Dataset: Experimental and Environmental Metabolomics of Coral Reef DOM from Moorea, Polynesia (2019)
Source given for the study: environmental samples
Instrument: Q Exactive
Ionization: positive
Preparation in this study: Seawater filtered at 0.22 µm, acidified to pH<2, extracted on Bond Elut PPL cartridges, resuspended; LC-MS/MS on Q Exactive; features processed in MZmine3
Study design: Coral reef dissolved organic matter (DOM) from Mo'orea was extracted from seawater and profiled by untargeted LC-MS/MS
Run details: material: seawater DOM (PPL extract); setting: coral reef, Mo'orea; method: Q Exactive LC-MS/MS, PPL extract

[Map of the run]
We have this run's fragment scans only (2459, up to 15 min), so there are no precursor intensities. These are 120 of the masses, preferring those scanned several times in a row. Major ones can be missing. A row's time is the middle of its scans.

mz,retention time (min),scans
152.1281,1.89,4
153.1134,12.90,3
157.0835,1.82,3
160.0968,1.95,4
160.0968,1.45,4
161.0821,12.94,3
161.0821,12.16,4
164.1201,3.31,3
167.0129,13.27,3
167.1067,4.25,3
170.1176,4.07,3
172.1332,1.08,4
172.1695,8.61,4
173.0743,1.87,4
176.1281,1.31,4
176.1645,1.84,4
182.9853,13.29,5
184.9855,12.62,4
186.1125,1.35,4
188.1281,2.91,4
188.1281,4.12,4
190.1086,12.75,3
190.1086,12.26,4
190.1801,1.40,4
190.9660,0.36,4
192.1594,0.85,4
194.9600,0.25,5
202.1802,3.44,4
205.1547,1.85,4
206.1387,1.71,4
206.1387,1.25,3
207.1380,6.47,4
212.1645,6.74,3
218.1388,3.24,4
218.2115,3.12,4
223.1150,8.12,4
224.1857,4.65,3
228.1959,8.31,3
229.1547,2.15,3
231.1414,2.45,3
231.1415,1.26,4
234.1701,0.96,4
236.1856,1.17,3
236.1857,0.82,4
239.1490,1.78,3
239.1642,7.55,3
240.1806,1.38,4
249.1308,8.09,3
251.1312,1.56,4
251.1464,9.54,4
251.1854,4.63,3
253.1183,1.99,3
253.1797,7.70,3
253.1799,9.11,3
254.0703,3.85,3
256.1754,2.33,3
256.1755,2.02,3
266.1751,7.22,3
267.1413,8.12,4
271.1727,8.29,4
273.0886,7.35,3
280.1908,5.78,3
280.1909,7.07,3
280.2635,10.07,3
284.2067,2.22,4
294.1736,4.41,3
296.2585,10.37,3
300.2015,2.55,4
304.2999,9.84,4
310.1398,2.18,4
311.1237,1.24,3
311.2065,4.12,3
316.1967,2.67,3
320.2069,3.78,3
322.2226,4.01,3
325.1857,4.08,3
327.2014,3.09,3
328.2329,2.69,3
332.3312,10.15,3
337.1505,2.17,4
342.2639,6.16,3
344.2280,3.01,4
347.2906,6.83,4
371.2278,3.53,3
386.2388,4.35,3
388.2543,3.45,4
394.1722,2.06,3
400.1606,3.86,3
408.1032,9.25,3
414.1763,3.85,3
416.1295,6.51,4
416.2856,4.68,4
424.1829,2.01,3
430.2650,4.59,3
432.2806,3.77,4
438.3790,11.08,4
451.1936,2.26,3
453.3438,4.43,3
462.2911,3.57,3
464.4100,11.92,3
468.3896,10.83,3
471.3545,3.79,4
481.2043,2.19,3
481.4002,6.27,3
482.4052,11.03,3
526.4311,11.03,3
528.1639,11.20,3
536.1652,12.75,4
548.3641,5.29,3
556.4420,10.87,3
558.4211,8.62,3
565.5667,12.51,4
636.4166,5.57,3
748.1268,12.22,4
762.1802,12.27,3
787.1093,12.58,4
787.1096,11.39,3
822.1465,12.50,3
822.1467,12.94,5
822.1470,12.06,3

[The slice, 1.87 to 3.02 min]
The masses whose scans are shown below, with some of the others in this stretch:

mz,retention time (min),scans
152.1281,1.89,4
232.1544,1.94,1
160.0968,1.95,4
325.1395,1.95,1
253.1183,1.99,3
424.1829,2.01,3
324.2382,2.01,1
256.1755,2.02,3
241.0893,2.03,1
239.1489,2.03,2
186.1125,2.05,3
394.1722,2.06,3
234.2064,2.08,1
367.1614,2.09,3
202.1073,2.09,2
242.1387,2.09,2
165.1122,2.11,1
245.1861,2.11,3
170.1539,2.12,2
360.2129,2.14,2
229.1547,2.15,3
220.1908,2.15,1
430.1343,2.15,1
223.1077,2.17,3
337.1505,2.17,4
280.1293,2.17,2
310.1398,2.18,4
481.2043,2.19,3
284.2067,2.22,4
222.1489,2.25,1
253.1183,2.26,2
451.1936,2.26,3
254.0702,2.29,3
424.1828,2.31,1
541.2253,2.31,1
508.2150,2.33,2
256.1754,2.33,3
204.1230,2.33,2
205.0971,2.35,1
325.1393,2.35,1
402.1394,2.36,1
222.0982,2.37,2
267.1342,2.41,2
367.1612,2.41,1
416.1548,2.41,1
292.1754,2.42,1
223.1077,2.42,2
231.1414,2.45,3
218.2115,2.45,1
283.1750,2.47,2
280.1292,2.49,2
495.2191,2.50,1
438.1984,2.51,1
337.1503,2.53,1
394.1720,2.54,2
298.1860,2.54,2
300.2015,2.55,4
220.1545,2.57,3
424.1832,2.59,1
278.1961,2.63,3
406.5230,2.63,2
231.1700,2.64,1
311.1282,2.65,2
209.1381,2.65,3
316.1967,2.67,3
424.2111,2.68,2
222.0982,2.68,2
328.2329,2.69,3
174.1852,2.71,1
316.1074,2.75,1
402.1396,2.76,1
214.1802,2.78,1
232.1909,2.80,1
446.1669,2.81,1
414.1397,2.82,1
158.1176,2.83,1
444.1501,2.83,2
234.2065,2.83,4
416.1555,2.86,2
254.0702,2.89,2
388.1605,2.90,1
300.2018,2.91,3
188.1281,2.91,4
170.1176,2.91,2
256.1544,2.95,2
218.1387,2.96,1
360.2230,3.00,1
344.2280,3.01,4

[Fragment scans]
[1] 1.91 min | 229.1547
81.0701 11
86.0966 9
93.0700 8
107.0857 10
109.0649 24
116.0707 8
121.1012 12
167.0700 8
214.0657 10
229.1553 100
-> Likely formula C11H20N2O3 ([M+H]+, ion C11H21N2O3+).
Peaks:
- m/z 81.0701 C6H9+
- m/z 86.0966 C5H12N+
- m/z 93.0700 C7H9+
- m/z 107.0857 C8H11+
- m/z 109.0649 C7H9O+
- m/z 116.0707 C5H10NO2+
- m/z 121.1012 C9H13+
- m/z 229.1553 C11H21N2O3+ (precursor)

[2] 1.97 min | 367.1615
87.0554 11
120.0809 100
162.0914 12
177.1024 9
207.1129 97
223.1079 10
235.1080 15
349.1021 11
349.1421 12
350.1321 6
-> Likely formula C16H22N4O6 ([M+H]+, ion C16H23N4O6+). Class: Polypeptides.
Peaks:
- m/z 87.0554 C3H7N2O+
- m/z 120.0809 C8H10N+
- m/z 162.0914 C10H12NO+
- m/z 177.1024 C10H13N2O+
- m/z 207.1129 C11H15N2O2+
- m/z 223.1079 C11H15N2O3+
- m/z 235.1080 C12H15N2O3+

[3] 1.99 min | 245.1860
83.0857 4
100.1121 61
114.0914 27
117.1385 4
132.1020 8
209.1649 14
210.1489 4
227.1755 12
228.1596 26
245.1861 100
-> Likely formula C12H24N2O3 ([M+H]+, ion C12H25N2O3+).
Peaks:
- m/z 83.0857 C6H11+
- m/z 100.1121 C6H14N+
- m/z 114.0914 C6H12NO+
- m/z 117.1385 C6H17N2+
- m/z 132.1020 C6H14NO2+
- m/z 209.1649 C12H21N2O+ (loss of 2 H2O)
- m/z 210.1489 C12H20NO2+ (loss of H2O + NH3)
- m/z 227.1755 C12H23N2O2+ (loss of H2O)
- m/z 228.1596 C12H22NO3+ (loss of NH3)
- m/z 245.1861 C12H25N2O3+ (precursor)
Structure candidates for C12H24N2O3 [M+H]+, most likely first:
- 6-(6-aminohexylamino)-6-oxohexanoic acid, NCCCCCCNC(=O)CCCCC(=O)O (in silico), p=0.09
- N-(6-aminohexanoyl)-6-aminohexanoic acid, NCCCCCC(=O)NCCCCCC(=O)O, p=0.04
- other, p=0.87

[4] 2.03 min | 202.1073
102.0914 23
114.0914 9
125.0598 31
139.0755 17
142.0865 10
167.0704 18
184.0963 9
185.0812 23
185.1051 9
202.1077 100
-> Composition C9H16NO4+; not identified further.
Peaks:
- m/z 125.0598 C7H9O2+ (loss of C2H7NO2)
- m/z 139.0755 C8H11O2+ (loss of CH5NO2)
- m/z 167.0704 C9H11O3+ (loss of H2O + NH3)
- m/z 184.0963 C9H14NO3+ (loss of H2O)
- m/z 185.0812 C9H13O4+ (loss of NH3)
- m/z 202.1077 C9H16NO4+ (precursor)

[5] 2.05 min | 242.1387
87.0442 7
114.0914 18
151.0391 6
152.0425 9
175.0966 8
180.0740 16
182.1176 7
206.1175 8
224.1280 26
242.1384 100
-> Composition C12H20NO4+; not identified further.
Peaks:
- m/z 87.0442 C4H7O2+
- m/z 114.0914 C6H12NO+
- m/z 175.0966 C8H15O4+ (loss of C4H5N)
- m/z 182.1176 C10H16NO2+ (loss of C2H4O2)
- m/z 206.1175 C12H16NO2+ (loss of 2 H2O)
- m/z 224.1280 C12H18NO3+ (loss of H2O)
- m/z 242.1384 C12H20NO4+ (precursor)

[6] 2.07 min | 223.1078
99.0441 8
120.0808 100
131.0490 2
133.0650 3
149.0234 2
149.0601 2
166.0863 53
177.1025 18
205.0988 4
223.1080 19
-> Putatively Glycyl-L-phenylalanine (C11H14N2O3, [M+H]+): NCC(=O)NC(Cc1ccccc1)C(=O)O. Compound class: Organic acids and derivatives > Carboxylic acids and derivatives.
Peaks:
- m/z 120.0808 C8H10N+ phenylalanine immonium
- m/z 131.0490 C9H7O+ (loss of C2H8N2O2)
- m/z 149.0601 C9H9O2+ (loss of C2H6N2O)
- m/z 166.0863 C9H12NO2+ (loss of C2H3NO)
- m/z 177.1025 C10H13N2O+ (loss of CH2O2)
- m/z 223.1080 C11H15N2O3+ (precursor)

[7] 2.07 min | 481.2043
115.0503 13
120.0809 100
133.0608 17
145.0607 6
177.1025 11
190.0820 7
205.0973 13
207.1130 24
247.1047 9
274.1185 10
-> Likely formula C20H28N6O8 ([M+H]+, ion C20H29N6O8+). Class: Polypeptides.
Peaks:
- m/z 115.0503 C4H7N2O2+
- m/z 120.0809 C8H10N+
- m/z 133.0608 C4H9N2O3+
- m/z 145.0607 C5H9N2O3+
- m/z 177.1025 C10H13N2O+
- m/z 190.0820 C6H12N3O4+
- m/z 205.0973 C11H13N2O2+
- m/z 207.1130 C11H15N2O2+
- m/z 247.1047 C8H15N4O5+
- m/z 274.1185 C14H16N3O3+

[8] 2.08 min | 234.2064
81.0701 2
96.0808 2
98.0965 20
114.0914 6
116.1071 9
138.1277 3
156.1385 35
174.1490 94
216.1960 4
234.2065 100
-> Composition C12H28NO3+; not identified further. Class: Organooxygen compounds.
Peaks:
- m/z 98.0965 C6H12N+
- m/z 114.0914 C6H12NO+
- m/z 116.1071 C6H14NO+
- m/z 156.1385 C9H18NO+
- m/z 174.1490 C9H20NO2+ (loss of C3H8O)
- m/z 216.1960 C12H26NO2+ (loss of H2O)
- m/z 234.2065 C12H28NO3+ (precursor)

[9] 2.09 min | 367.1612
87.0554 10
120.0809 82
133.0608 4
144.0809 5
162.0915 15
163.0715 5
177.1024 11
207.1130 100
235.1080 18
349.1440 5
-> Likely formula C16H22N4O6 ([M+H]+, ion C16H23N4O6+). Class: Polypeptides.
Peaks:
- m/z 87.0554 C3H7N2O+
- m/z 120.0809 C8H10N+
- m/z 133.0608 C4H9N2O3+
- m/z 144.0809 C10H10N+
- m/z 162.0915 C10H12NO+
- m/z 163.0715 C5H11N2O4+
- m/z 177.1024 C10H13N2O+
- m/z 207.1130 C11H15N2O2+
- m/z 235.1080 C12H15N2O3+

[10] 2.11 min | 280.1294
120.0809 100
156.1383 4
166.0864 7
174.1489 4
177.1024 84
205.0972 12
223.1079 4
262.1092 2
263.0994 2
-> Likely formula C13H17N3O4 ([M+H]+, ion C13H18N3O4+). Class: Carboxylic acids and derivatives.
Peaks:
- m/z 120.0809 C8H10N+
- m/z 166.0864 C9H12NO2+
- m/z 177.1024 C10H13N2O+
- m/z 205.0972 C11H13N2O2+ (loss of C2H5NO2)
- m/z 223.1079 C11H15N2O3+ (loss of C2H3NO)
Structure candidates for C13H17N3O4 [M+H]+, most likely first:
- Gly-Phe-Gly, NCC(=O)NC(Cc1ccccc1)C(=O)NCC(=O)O, p=0.16
- Gly-Gly-Phe, NCC(=O)NCC(=O)NC(Cc1ccccc1)C(=O)O, p=0.07
- Phe-Gly-Gly, NC(Cc1ccccc1)C(=O)NCC(=O)NCC(=O)O, p=0.06
- other, p=0.71

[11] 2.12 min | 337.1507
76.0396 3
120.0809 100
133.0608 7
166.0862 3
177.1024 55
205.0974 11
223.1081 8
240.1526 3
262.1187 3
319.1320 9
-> Likely formula C15H20N4O5 ([M+H]+, ion C15H21N4O5+). Class: Polypeptides.
Peaks:
- m/z 120.0809 C8H10N+
- m/z 133.0608 C4H9N2O3+
- m/z 177.1024 C10H13N2O+
- m/z 205.0974 C11H13N2O2+
- m/z 223.1081 C11H15N2O3+
Structure candidates for C15H20N4O5 [M+H]+, most likely first:
- NC(Cc1ccccc1)C(=O)NCC(=O)NCC(=O)NCC(=O)O (in silico), p=0.21
- other, p=0.79

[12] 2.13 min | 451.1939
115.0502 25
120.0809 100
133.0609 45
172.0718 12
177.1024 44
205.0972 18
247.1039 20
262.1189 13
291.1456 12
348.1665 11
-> Likely formula C19H26N6O7 ([M+H]+, ion C19H27N6O7+). Class: Polypeptides.
Peaks:
- m/z 115.0502 C4H7N2O2+
- m/z 120.0809 C8H10N+
- m/z 133.0609 C4H9N2O3+
- m/z 172.0718 C6H10N3O3+
- m/z 177.1024 C10H13N2O+
- m/z 205.0972 C11H13N2O2+
- m/z 247.1039 C8H15N4O5+
- m/z 262.1189 C13H16N3O3+
- m/z 291.1456 C14H19N4O3+
- m/z 348.1665 C16H22N5O4+
Structure candidates for C19H26N6O7 [M+H]+, most likely first:
- NCC(=O)NCC(=O)NCC(=O)NC(Cc1ccccc1)C(=O)NCC(=O)NCC(=O)O, p=0.14
- NC(Cc1ccccc1)C(=O)NCC(=O)NCC(=O)NCC(=O)NCC(=O)NCC(=O)O, p=0.04
- other, p=0.82

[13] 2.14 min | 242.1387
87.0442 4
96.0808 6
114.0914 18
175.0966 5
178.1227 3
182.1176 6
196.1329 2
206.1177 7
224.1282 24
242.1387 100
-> Composition C12H20NO4+; not identified further.
Peaks:
- m/z 87.0442 C4H7O2+
- m/z 96.0808 C6H10N+
- m/z 114.0914 C6H12NO+
- m/z 175.0966 C8H15O4+ (loss of C4H5N)
- m/z 178.1227 C11H16NO+ (loss of CH2O2 + H2O)
- m/z 182.1176 C10H16NO2+ (loss of C2H4O2)
- m/z 196.1329 C11H18NO2+ (loss of CH2O2)
- m/z 206.1177 C12H16NO2+ (loss of 2 H2O)
- m/z 224.1282 C12H18NO3+ (loss of H2O)
- m/z 242.1387 C12H20NO4+ (precursor)

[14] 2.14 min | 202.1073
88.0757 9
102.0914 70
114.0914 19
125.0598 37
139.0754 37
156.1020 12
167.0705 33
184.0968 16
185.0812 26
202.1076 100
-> Composition C9H16NO4+; not identified further.
Peaks:
- m/z 125.0598 C7H9O2+ (loss of C2H7NO2)
- m/z 139.0754 C8H11O2+ (loss of CH5NO2)
- m/z 156.1020 C8H14NO2+ (loss of CH2O2)
- m/z 167.0705 C9H11O3+ (loss of H2O + NH3)
- m/z 184.0968 C9H14NO3+ (loss of H2O)
- m/z 185.0812 C9H13O4+ (loss of NH3)
- m/z 202.1076 C9H16NO4+ (precursor)

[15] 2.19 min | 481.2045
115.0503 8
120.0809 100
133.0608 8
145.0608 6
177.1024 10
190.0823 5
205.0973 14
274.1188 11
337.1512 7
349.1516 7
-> Likely formula C20H28N6O8 ([M+H]+, ion C20H29N6O8+). Class: Polypeptides.
Peaks:
- m/z 115.0503 C4H7N2O2+
- m/z 120.0809 C8H10N+
- m/z 133.0608 C4H9N2O3+
- m/z 145.0608 C5H9N2O3+
- m/z 177.1024 C10H13N2O+
- m/z 190.0823 C6H12N3O4+
- m/z 205.0973 C11H13N2O2+
- m/z 274.1188 C14H16N3O3+
- m/z 337.1512 C15H21N4O5+
- m/z 349.1516 C16H21N4O5+

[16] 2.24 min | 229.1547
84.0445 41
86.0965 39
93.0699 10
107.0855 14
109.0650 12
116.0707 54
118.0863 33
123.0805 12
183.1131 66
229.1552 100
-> Likely formula C11H20N2O3 ([M+H]+, ion C11H21N2O3+). Class: Carboxylic acids and derivatives.
Peaks:
- m/z 84.0445 C4H6NO+
- m/z 86.0965 C5H12N+
- m/z 93.0699 C7H9+
- m/z 107.0855 C8H11+
- m/z 109.0650 C7H9O+
- m/z 116.0707 C5H10NO2+
- m/z 118.0863 C5H12NO2+
- m/z 123.0805 C8H11O+
- m/z 183.1131 C9H15N2O2+ (loss of C2H6O)
- m/z 229.1552 C11H21N2O3+ (precursor)

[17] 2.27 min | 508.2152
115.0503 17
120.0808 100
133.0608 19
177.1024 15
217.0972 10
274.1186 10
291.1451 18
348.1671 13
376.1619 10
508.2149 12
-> Likely formula C21H29N7O8 ([M+H]+, ion C21H30N7O8+). Class: Polypeptides.
Peaks:
- m/z 115.0503 C4H7N2O2+
- m/z 120.0808 C8H10N+
- m/z 133.0608 C4H9N2O3+
- m/z 177.1024 C10H13N2O+
- m/z 217.0972 C12H13N2O2+
- m/z 274.1186 C14H16N3O3+
- m/z 291.1451 C14H19N4O3+
- m/z 348.1671 C16H22N5O4+
- m/z 376.1619 C17H22N5O5+
- m/z 508.2149 C21H30N7O8+ (precursor)
Structure candidates for C21H29N7O8 [M+H]+, most likely first:
- NCC(=O)NCC(=O)NCC(=O)NC(Cc1ccccc1)C(=O)NCC(=O)NCC(=O)NCC(=O)O (in silico), p=0.07
- NCC(=O)NCC(=O)NC(Cc1ccccc1)C(=O)NCC(=O)NCC(=O)NCC(=O)NCC(=O)O (in silico), p=0.03
- other, p=0.90

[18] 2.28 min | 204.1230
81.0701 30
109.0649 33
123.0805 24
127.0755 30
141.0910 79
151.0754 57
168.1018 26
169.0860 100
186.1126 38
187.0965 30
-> Composition C9H18NO4+; not identified further.
Peaks:
- m/z 81.0701 C6H9+
- m/z 109.0649 C7H9O+
- m/z 123.0805 C8H11O+
- m/z 127.0755 C7H11O2+ (loss of C2H7NO2)
- m/z 141.0910 C8H13O2+ (loss of CH5NO2)
- m/z 151.0754 C9H11O2+ (loss of 2 H2O + NH3)
- m/z 168.1018 C9H14NO2+ (loss of 2 H2O)
- m/z 169.0860 C9H13O3+ (loss of H2O + NH3)
- m/z 186.1126 C9H16NO3+ (loss of H2O)
- m/z 187.0965 C9H15O4+ (loss of NH3)

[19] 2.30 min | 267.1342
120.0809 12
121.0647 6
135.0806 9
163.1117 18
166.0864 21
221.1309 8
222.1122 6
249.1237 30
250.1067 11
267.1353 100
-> Composition C13H19N2O4+; not identified further.
Peaks:
- m/z 120.0809 C8H10N+
- m/z 121.0647 C8H9O+
- m/z 135.0806 C9H11O+
- m/z 163.1117 C11H15O+
- m/z 166.0864 C9H12NO2+
- m/z 222.1122 C12H16NO3+ (loss of CH3NO)
- m/z 249.1237 C13H17N2O3+ (loss of H2O)
- m/z 250.1067 C13H16NO4+ (loss of NH3)
- m/z 267.1353 C13H19N2O4+ (precursor)

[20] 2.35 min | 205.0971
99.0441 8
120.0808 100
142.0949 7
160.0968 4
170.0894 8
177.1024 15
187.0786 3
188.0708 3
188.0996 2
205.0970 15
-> Likely formula C11H12N2O2 ([M+H]+, ion C11H13N2O2+).
Peaks:
- m/z 99.0441 C5H7O2+
- m/z 120.0808 C8H10N+ (loss of C3H3NO2)
- m/z 177.1024 C10H13N2O+ (loss of CO)
- m/z 205.0970 C11H13N2O2+ (precursor)

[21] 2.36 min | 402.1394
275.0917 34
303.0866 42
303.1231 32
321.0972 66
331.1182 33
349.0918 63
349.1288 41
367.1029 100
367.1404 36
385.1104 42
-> Likely formula C17H20O10 ([M+NH4]+, ion C17H24NO10+).
Peaks:
- m/z 275.0917 C15H15O5+
- m/z 303.0866 C16H15O6+
- m/z 321.0972 C16H17O7+
- m/z 349.0918 C17H17O8+ (loss of 2 H2O + NH3)
- m/z 367.1029 C17H19O9+ (loss of H2O + NH3)

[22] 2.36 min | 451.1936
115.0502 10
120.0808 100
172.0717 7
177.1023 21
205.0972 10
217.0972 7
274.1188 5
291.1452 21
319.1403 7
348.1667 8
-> Likely formula C19H26N6O7 ([M+H]+, ion C19H27N6O7+). Class: Polypeptides.
Peaks:
- m/z 115.0502 C4H7N2O2+
- m/z 120.0808 C8H10N+
- m/z 172.0717 C6H10N3O3+
- m/z 177.1023 C10H13N2O+
- m/z 205.0972 C11H13N2O2+
- m/z 217.0972 C12H13N2O2+
- m/z 274.1188 C14H16N3O3+
- m/z 291.1452 C14H19N4O3+
- m/z 319.1403 C15H19N4O4+
- m/z 348.1667 C16H22N5O4+
Structure candidates for C19H26N6O7 [M+H]+, most likely first:
- NCC(=O)NCC(=O)NCC(=O)NC(Cc1ccccc1)C(=O)NCC(=O)NCC(=O)O, p=0.14
- NC(Cc1ccccc1)C(=O)NCC(=O)NCC(=O)NCC(=O)NCC(=O)NCC(=O)O, p=0.04
- other, p=0.82

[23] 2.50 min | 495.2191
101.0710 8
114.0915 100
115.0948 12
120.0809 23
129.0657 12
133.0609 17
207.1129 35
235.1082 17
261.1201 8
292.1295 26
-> Likely formula C21H30N6O8 ([M+H]+, ion C21H31N6O8+). Class: Polypeptides.
Peaks:
- m/z 101.0710 C4H9N2O+
- m/z 114.0915 C6H12NO+
- m/z 120.0809 C8H10N+
- m/z 129.0657 C5H9N2O2+
- m/z 133.0609 C4H9N2O3+
- m/z 207.1129 C11H15N2O2+
- m/z 235.1082 C12H15N2O3+
- m/z 261.1201 C9H17N4O5+
- m/z 292.1295 C14H18N3O4+
Structure candidates for C21H30N6O8 [M+H]+, most likely first:
- CC(NC(=O)CNC(=O)C(Cc1ccccc1)NC(=O)C(N)CO)C(=O)NCC(=O)NCC(=O)O (in silico), p=0.10
- other, p=0.90

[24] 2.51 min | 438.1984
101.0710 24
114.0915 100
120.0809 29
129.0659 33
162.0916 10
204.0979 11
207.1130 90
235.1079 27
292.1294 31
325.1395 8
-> Likely formula C19H27N5O7 ([M+H]+, ion C19H28N5O7+). Class: Polypeptides.
Peaks:
- m/z 101.0710 C4H9N2O+
- m/z 114.0915 C6H12NO+
- m/z 120.0809 C8H10N+
- m/z 129.0659 C5H9N2O2+
- m/z 162.0916 C10H12NO+
- m/z 204.0979 C7H14N3O4+
- m/z 207.1130 C11H15N2O2+
- m/z 235.1079 C12H15N2O3+
- m/z 292.1294 C14H18N3O4+
- m/z 325.1395 C15H21N2O6+
Structure candidates for C19H27N5O7 [M+H]+, most likely first:
- CC(NC(=O)CNC(=O)C(Cc1ccccc1)NC(=O)C(N)CO)C(=O)NCC(=O)O (in silico), p=0.16
- other, p=0.84

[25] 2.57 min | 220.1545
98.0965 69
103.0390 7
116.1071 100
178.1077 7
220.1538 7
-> Composition C10H22NO4+; not identified further.
Peaks:
- m/z 98.0965 C6H12N+
- m/z 103.0390 C4H7O3+
- m/z 116.1071 C6H14NO+
- m/z 178.1077 C7H16NO4+ (loss of C3H6)
- m/z 220.1538 C10H22NO4+ (precursor)

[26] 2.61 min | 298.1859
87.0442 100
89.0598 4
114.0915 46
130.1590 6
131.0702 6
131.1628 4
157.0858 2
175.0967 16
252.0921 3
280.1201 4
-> Composition C12H28NO7+; not identified further.
Peaks:
- m/z 87.0442 C4H7O2+
- m/z 89.0598 C4H9O2+
- m/z 131.0702 C6H11O3+

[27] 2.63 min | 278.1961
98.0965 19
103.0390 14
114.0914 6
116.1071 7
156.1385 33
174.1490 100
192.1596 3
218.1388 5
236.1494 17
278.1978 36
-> Composition C13H28NO5+; not identified further. Class: Carboxylic acids and derivatives.
Peaks:
- m/z 98.0965 C6H12N+
- m/z 103.0390 C4H7O3+
- m/z 114.0914 C6H12NO+
- m/z 116.1071 C6H14NO+
- m/z 156.1385 C9H18NO+
- m/z 174.1490 C9H20NO2+
- m/z 218.1388 C10H20NO4+ (loss of C3H8O)
- m/z 236.1494 C10H22NO5+ (loss of C3H6)
- m/z 278.1978 C13H28NO5+ (precursor)

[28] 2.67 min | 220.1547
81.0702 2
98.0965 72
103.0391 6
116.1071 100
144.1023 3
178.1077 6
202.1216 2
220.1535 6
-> Composition C10H22NO4+; not identified further.
Peaks:
- m/z 98.0965 C6H12N+
- m/z 103.0391 C4H7O3+
- m/z 116.1071 C6H14NO+
- m/z 178.1077 C7H16NO4+ (loss of C3H6)
- m/z 220.1535 C10H22NO4+ (precursor)

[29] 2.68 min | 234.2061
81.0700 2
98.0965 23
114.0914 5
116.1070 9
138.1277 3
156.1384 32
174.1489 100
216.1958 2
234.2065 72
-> Composition C12H28NO3+; not identified further. Class: Organooxygen compounds.
Peaks:
- m/z 98.0965 C6H12N+
- m/z 114.0914 C6H12NO+
- m/z 116.1070 C6H14NO+
- m/z 156.1384 C9H18NO+
- m/z 174.1489 C9H20NO2+ (loss of C3H8O)
- m/z 234.2065 C12H28NO3+ (precursor)

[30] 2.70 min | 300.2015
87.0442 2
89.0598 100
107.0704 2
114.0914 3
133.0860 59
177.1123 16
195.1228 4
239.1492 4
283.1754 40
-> [M+NH4]+ of C12H26O7: Hexaethylene glycol, OCCOCCOCCOCCOCCOCCO. Class: Organooxygen compounds.
Peaks:
- m/z 89.0598 C4H9O2+
- m/z 133.0860 C6H13O3+
- m/z 283.1754 C12H27O7+ (loss of NH3)
Structure candidates for C12H26O7 [M+NH4]+, most likely first:
- Hexaethylene glycol, OCCOCCOCCOCCOCCOCCO, p=0.95
- other, p=0.05

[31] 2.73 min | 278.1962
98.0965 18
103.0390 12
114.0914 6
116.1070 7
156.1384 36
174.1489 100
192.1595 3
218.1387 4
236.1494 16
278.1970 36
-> Composition C13H28NO5+; not identified further. Class: Carboxylic acids and derivatives.
Peaks:
- m/z 98.0965 C6H12N+
- m/z 103.0390 C4H7O3+
- m/z 114.0914 C6H12NO+
- m/z 116.1070 C6H14NO+
- m/z 156.1384 C9H18NO+
- m/z 174.1489 C9H20NO2+
- m/z 218.1387 C10H20NO4+ (loss of C3H8O)
- m/z 236.1494 C10H22NO5+ (loss of C3H6)
- m/z 278.1970 C13H28NO5+ (precursor)

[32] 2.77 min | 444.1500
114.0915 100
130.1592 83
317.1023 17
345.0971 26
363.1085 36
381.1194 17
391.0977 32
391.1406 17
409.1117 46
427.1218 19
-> Composition C19H26NO11+; not identified further.
Peaks:
- m/z 317.1023 C17H17O6+
- m/z 345.0971 C18H17O7+
- m/z 363.1085 C18H19O8+

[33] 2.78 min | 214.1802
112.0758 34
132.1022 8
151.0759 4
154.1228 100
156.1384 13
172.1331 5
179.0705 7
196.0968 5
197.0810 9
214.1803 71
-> Composition C12H24NO2+; not identified further.
Peaks:
- m/z 112.0758 C6H10NO+
- m/z 132.1022 C6H14NO2+ (loss of C6H10)
- m/z 154.1228 C9H16NO+ (loss of C3H8O)
- m/z 156.1384 C9H18NO+ (loss of C3H6O)
- m/z 172.1331 C9H18NO2+ (loss of C3H6)
- m/z 214.1803 C12H24NO2+ (precursor)

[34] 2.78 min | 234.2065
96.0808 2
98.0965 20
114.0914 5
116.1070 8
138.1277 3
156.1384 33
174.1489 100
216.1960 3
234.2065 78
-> Composition C12H28NO3+; not identified further. Class: Organooxygen compounds.
Peaks:
- m/z 98.0965 C6H12N+
- m/z 114.0914 C6H12NO+
- m/z 116.1070 C6H14NO+
- m/z 156.1384 C9H18NO+
- m/z 174.1489 C9H20NO2+ (loss of C3H8O)
- m/z 234.2065 C12H28NO3+ (precursor)

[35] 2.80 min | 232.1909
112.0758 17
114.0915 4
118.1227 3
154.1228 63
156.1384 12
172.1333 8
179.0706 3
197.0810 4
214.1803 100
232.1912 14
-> Likely formula C12H25NO3 ([M+H]+, ion C12H26NO3+).
Peaks:
- m/z 112.0758 C6H10NO+
- m/z 114.0915 C6H12NO+
- m/z 154.1228 C9H16NO+
- m/z 156.1384 C9H18NO+ (loss of C3H8O2)
- m/z 172.1333 C9H18NO2+ (loss of C3H8O)
- m/z 214.1803 C12H24NO2+ (loss of H2O)
- m/z 232.1912 C12H26NO3+ (precursor)

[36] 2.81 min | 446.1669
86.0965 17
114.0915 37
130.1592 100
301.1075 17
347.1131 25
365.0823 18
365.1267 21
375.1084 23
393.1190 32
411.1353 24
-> Composition C19H28NO11+; not identified further.
Peaks:
- m/z 301.1075 C17H17O5+
- m/z 347.1131 C18H19O7+
- m/z 375.1084 C19H19O8+
- m/z 393.1190 C19H21O9+ (loss of 2 H2O + NH3)

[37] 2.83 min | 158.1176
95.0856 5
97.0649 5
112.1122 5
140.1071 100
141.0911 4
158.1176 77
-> Likely formula C8H15NO2 ([M+H]+, ion C8H16NO2+).
Peaks:
- m/z 95.0856 C7H11+ (loss of CH5NO2)
- m/z 97.0649 C6H9O+ (loss of C2H7NO)
- m/z 112.1122 C7H14N+ (loss of CH2O2)
- m/z 140.1071 C8H14NO+ (loss of H2O)
- m/z 158.1176 C8H16NO2+ (precursor)

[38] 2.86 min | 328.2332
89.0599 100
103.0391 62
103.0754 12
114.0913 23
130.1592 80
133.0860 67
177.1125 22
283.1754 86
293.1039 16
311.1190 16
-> Composition C14H34NO7+; not identified further. Class: Organooxygen compounds.
Peaks:
- m/z 89.0599 C4H9O2+
- m/z 103.0391 C4H7O3+
- m/z 103.0754 C5H11O2+
- m/z 133.0860 C6H13O3+
- m/z 177.1125 C8H17O4+
- m/z 283.1754 C12H27O7+ (loss of C2H7N)

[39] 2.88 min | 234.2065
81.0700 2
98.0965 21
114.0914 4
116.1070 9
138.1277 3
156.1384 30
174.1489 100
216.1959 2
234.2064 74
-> Composition C12H28NO3+; not identified further. Class: Organooxygen compounds.
Peaks:
- m/z 98.0965 C6H12N+
- m/z 114.0914 C6H12NO+
- m/z 116.1070 C6H14NO+
- m/z 156.1384 C9H18NO+
- m/z 174.1489 C9H20NO2+ (loss of C3H8O)
- m/z 234.2064 C12H28NO3+ (precursor)

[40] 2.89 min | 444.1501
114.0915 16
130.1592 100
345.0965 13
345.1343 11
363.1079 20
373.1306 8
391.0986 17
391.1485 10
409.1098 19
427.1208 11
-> Composition C19H26NO11+; not identified further.
Peaks:
- m/z 345.0965 C18H17O7+
- m/z 363.1079 C18H19O8+

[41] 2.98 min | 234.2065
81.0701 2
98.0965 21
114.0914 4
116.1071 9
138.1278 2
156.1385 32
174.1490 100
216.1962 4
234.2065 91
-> Composition C12H28NO3+; not identified further. Class: Organooxygen compounds.
Peaks:
- m/z 98.0965 C6H12N+
- m/z 116.1071 C6H14NO+
- m/z 156.1385 C9H18NO+
- m/z 174.1490 C9H20NO2+ (loss of C3H8O)
- m/z 234.2065 C12H28NO3+ (precursor)

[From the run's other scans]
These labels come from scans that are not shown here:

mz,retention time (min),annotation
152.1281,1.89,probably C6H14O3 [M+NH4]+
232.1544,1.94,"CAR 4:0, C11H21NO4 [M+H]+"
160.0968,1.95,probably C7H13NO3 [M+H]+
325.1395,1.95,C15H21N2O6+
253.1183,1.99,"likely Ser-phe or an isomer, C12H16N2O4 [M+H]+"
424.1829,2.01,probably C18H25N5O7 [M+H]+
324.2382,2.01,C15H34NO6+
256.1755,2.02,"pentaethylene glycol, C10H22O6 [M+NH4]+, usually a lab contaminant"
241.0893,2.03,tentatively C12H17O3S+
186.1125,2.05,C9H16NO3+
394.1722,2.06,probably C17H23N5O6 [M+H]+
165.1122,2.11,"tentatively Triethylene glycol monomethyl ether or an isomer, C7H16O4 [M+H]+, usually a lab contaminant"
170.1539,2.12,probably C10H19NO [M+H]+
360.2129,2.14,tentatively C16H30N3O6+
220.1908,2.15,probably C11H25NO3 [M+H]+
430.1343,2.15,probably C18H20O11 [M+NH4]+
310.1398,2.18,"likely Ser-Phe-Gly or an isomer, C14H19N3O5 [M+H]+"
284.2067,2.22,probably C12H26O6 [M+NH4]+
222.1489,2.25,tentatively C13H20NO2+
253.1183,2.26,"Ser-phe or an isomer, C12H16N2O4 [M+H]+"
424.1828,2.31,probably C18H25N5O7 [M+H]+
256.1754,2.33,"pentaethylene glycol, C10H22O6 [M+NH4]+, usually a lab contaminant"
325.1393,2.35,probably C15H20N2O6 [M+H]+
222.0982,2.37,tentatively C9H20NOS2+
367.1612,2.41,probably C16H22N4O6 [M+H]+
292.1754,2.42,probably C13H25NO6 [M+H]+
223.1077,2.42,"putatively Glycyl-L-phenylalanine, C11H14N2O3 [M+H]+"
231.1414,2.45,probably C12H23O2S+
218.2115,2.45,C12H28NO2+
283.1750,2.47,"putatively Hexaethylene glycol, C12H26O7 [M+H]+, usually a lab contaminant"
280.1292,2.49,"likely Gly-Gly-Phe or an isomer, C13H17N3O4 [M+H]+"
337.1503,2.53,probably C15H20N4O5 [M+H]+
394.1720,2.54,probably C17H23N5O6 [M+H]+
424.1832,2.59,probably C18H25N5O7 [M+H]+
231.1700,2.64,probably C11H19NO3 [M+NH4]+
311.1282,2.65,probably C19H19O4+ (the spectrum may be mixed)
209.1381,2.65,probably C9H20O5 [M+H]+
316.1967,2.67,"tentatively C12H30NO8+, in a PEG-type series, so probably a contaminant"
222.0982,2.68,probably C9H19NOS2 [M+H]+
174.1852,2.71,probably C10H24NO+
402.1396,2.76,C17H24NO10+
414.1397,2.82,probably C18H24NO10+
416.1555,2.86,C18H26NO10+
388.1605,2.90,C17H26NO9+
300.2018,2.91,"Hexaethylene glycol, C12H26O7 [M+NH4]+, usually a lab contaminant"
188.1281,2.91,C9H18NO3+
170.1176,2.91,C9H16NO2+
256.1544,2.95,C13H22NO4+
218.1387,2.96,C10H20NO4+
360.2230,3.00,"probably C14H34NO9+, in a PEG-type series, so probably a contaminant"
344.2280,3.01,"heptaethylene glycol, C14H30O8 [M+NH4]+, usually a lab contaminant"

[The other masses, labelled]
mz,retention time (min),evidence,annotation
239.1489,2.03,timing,"probably [M+H]+ of the molecule that gives 256.1755 (pentaethylene glycol), usually a lab contaminant"
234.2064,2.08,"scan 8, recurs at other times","C12H28NO3+ (perhaps background, or a peak's tail)"
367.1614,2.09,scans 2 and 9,probably C16H22N4O6 [M+H]+
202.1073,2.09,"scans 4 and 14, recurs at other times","C9H16NO4+ (perhaps background, or a peak's tail)"
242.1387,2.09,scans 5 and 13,C12H20NO4+
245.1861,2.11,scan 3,probably C12H24N2O3 [M+H]+
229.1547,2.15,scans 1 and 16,probably C11H20N2O3 [M+H]+
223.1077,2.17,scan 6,"putatively Glycyl-L-phenylalanine, C11H14N2O3 [M+H]+"
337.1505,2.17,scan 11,probably C15H20N4O5 [M+H]+
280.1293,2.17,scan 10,probably C13H17N3O4 [M+H]+
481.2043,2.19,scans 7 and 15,probably C20H28N6O8 [M+H]+
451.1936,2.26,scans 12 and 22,probably C19H26N6O7 [M+H]+
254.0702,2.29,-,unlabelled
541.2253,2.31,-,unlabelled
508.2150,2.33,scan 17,probably C21H29N7O8 [M+H]+
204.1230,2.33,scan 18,C9H18NO4+
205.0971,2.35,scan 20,probably C11H12N2O2 [M+H]+
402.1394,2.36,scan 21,probably C17H20O10 [M+NH4]+
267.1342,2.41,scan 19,C13H19N2O4+
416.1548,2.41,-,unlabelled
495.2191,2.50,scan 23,probably C21H30N6O8 [M+H]+
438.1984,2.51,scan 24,probably C19H27N5O7 [M+H]+
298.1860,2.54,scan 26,C12H28NO7+
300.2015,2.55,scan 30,"Hexaethylene glycol, C12H26O7 [M+NH4]+, usually a lab contaminant"
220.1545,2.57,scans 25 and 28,C10H22NO4+
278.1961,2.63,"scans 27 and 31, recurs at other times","C13H28NO5+ (perhaps background, or a peak's tail)"
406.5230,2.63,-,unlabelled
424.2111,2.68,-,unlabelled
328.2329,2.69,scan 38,C14H34NO7+
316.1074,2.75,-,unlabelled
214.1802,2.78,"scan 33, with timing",probably [M+H-H2O]+ of the molecule that gives 232.1909 (C12H25NO3)
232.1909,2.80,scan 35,probably C12H25NO3 [M+H]+
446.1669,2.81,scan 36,C19H28NO11+
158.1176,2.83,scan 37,probably C8H15NO2 [M+H]+
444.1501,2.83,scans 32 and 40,C19H26NO11+
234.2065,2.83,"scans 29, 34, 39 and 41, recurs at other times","C12H28NO3+ (perhaps background, or a peak's tail)"
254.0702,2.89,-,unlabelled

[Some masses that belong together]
- At 2.02 min, 2 masses probably come from one molecule, pentaethylene glycol (C10H22O6), usually a lab contaminant: 256.1755 [M+NH4]+ and 239.1489 [M+H]+.
- At 2.80 min, 2 masses probably come from one molecule, C12H25NO3: 232.1909 [M+H]+ and 214.1802 [M+H-H2O]+.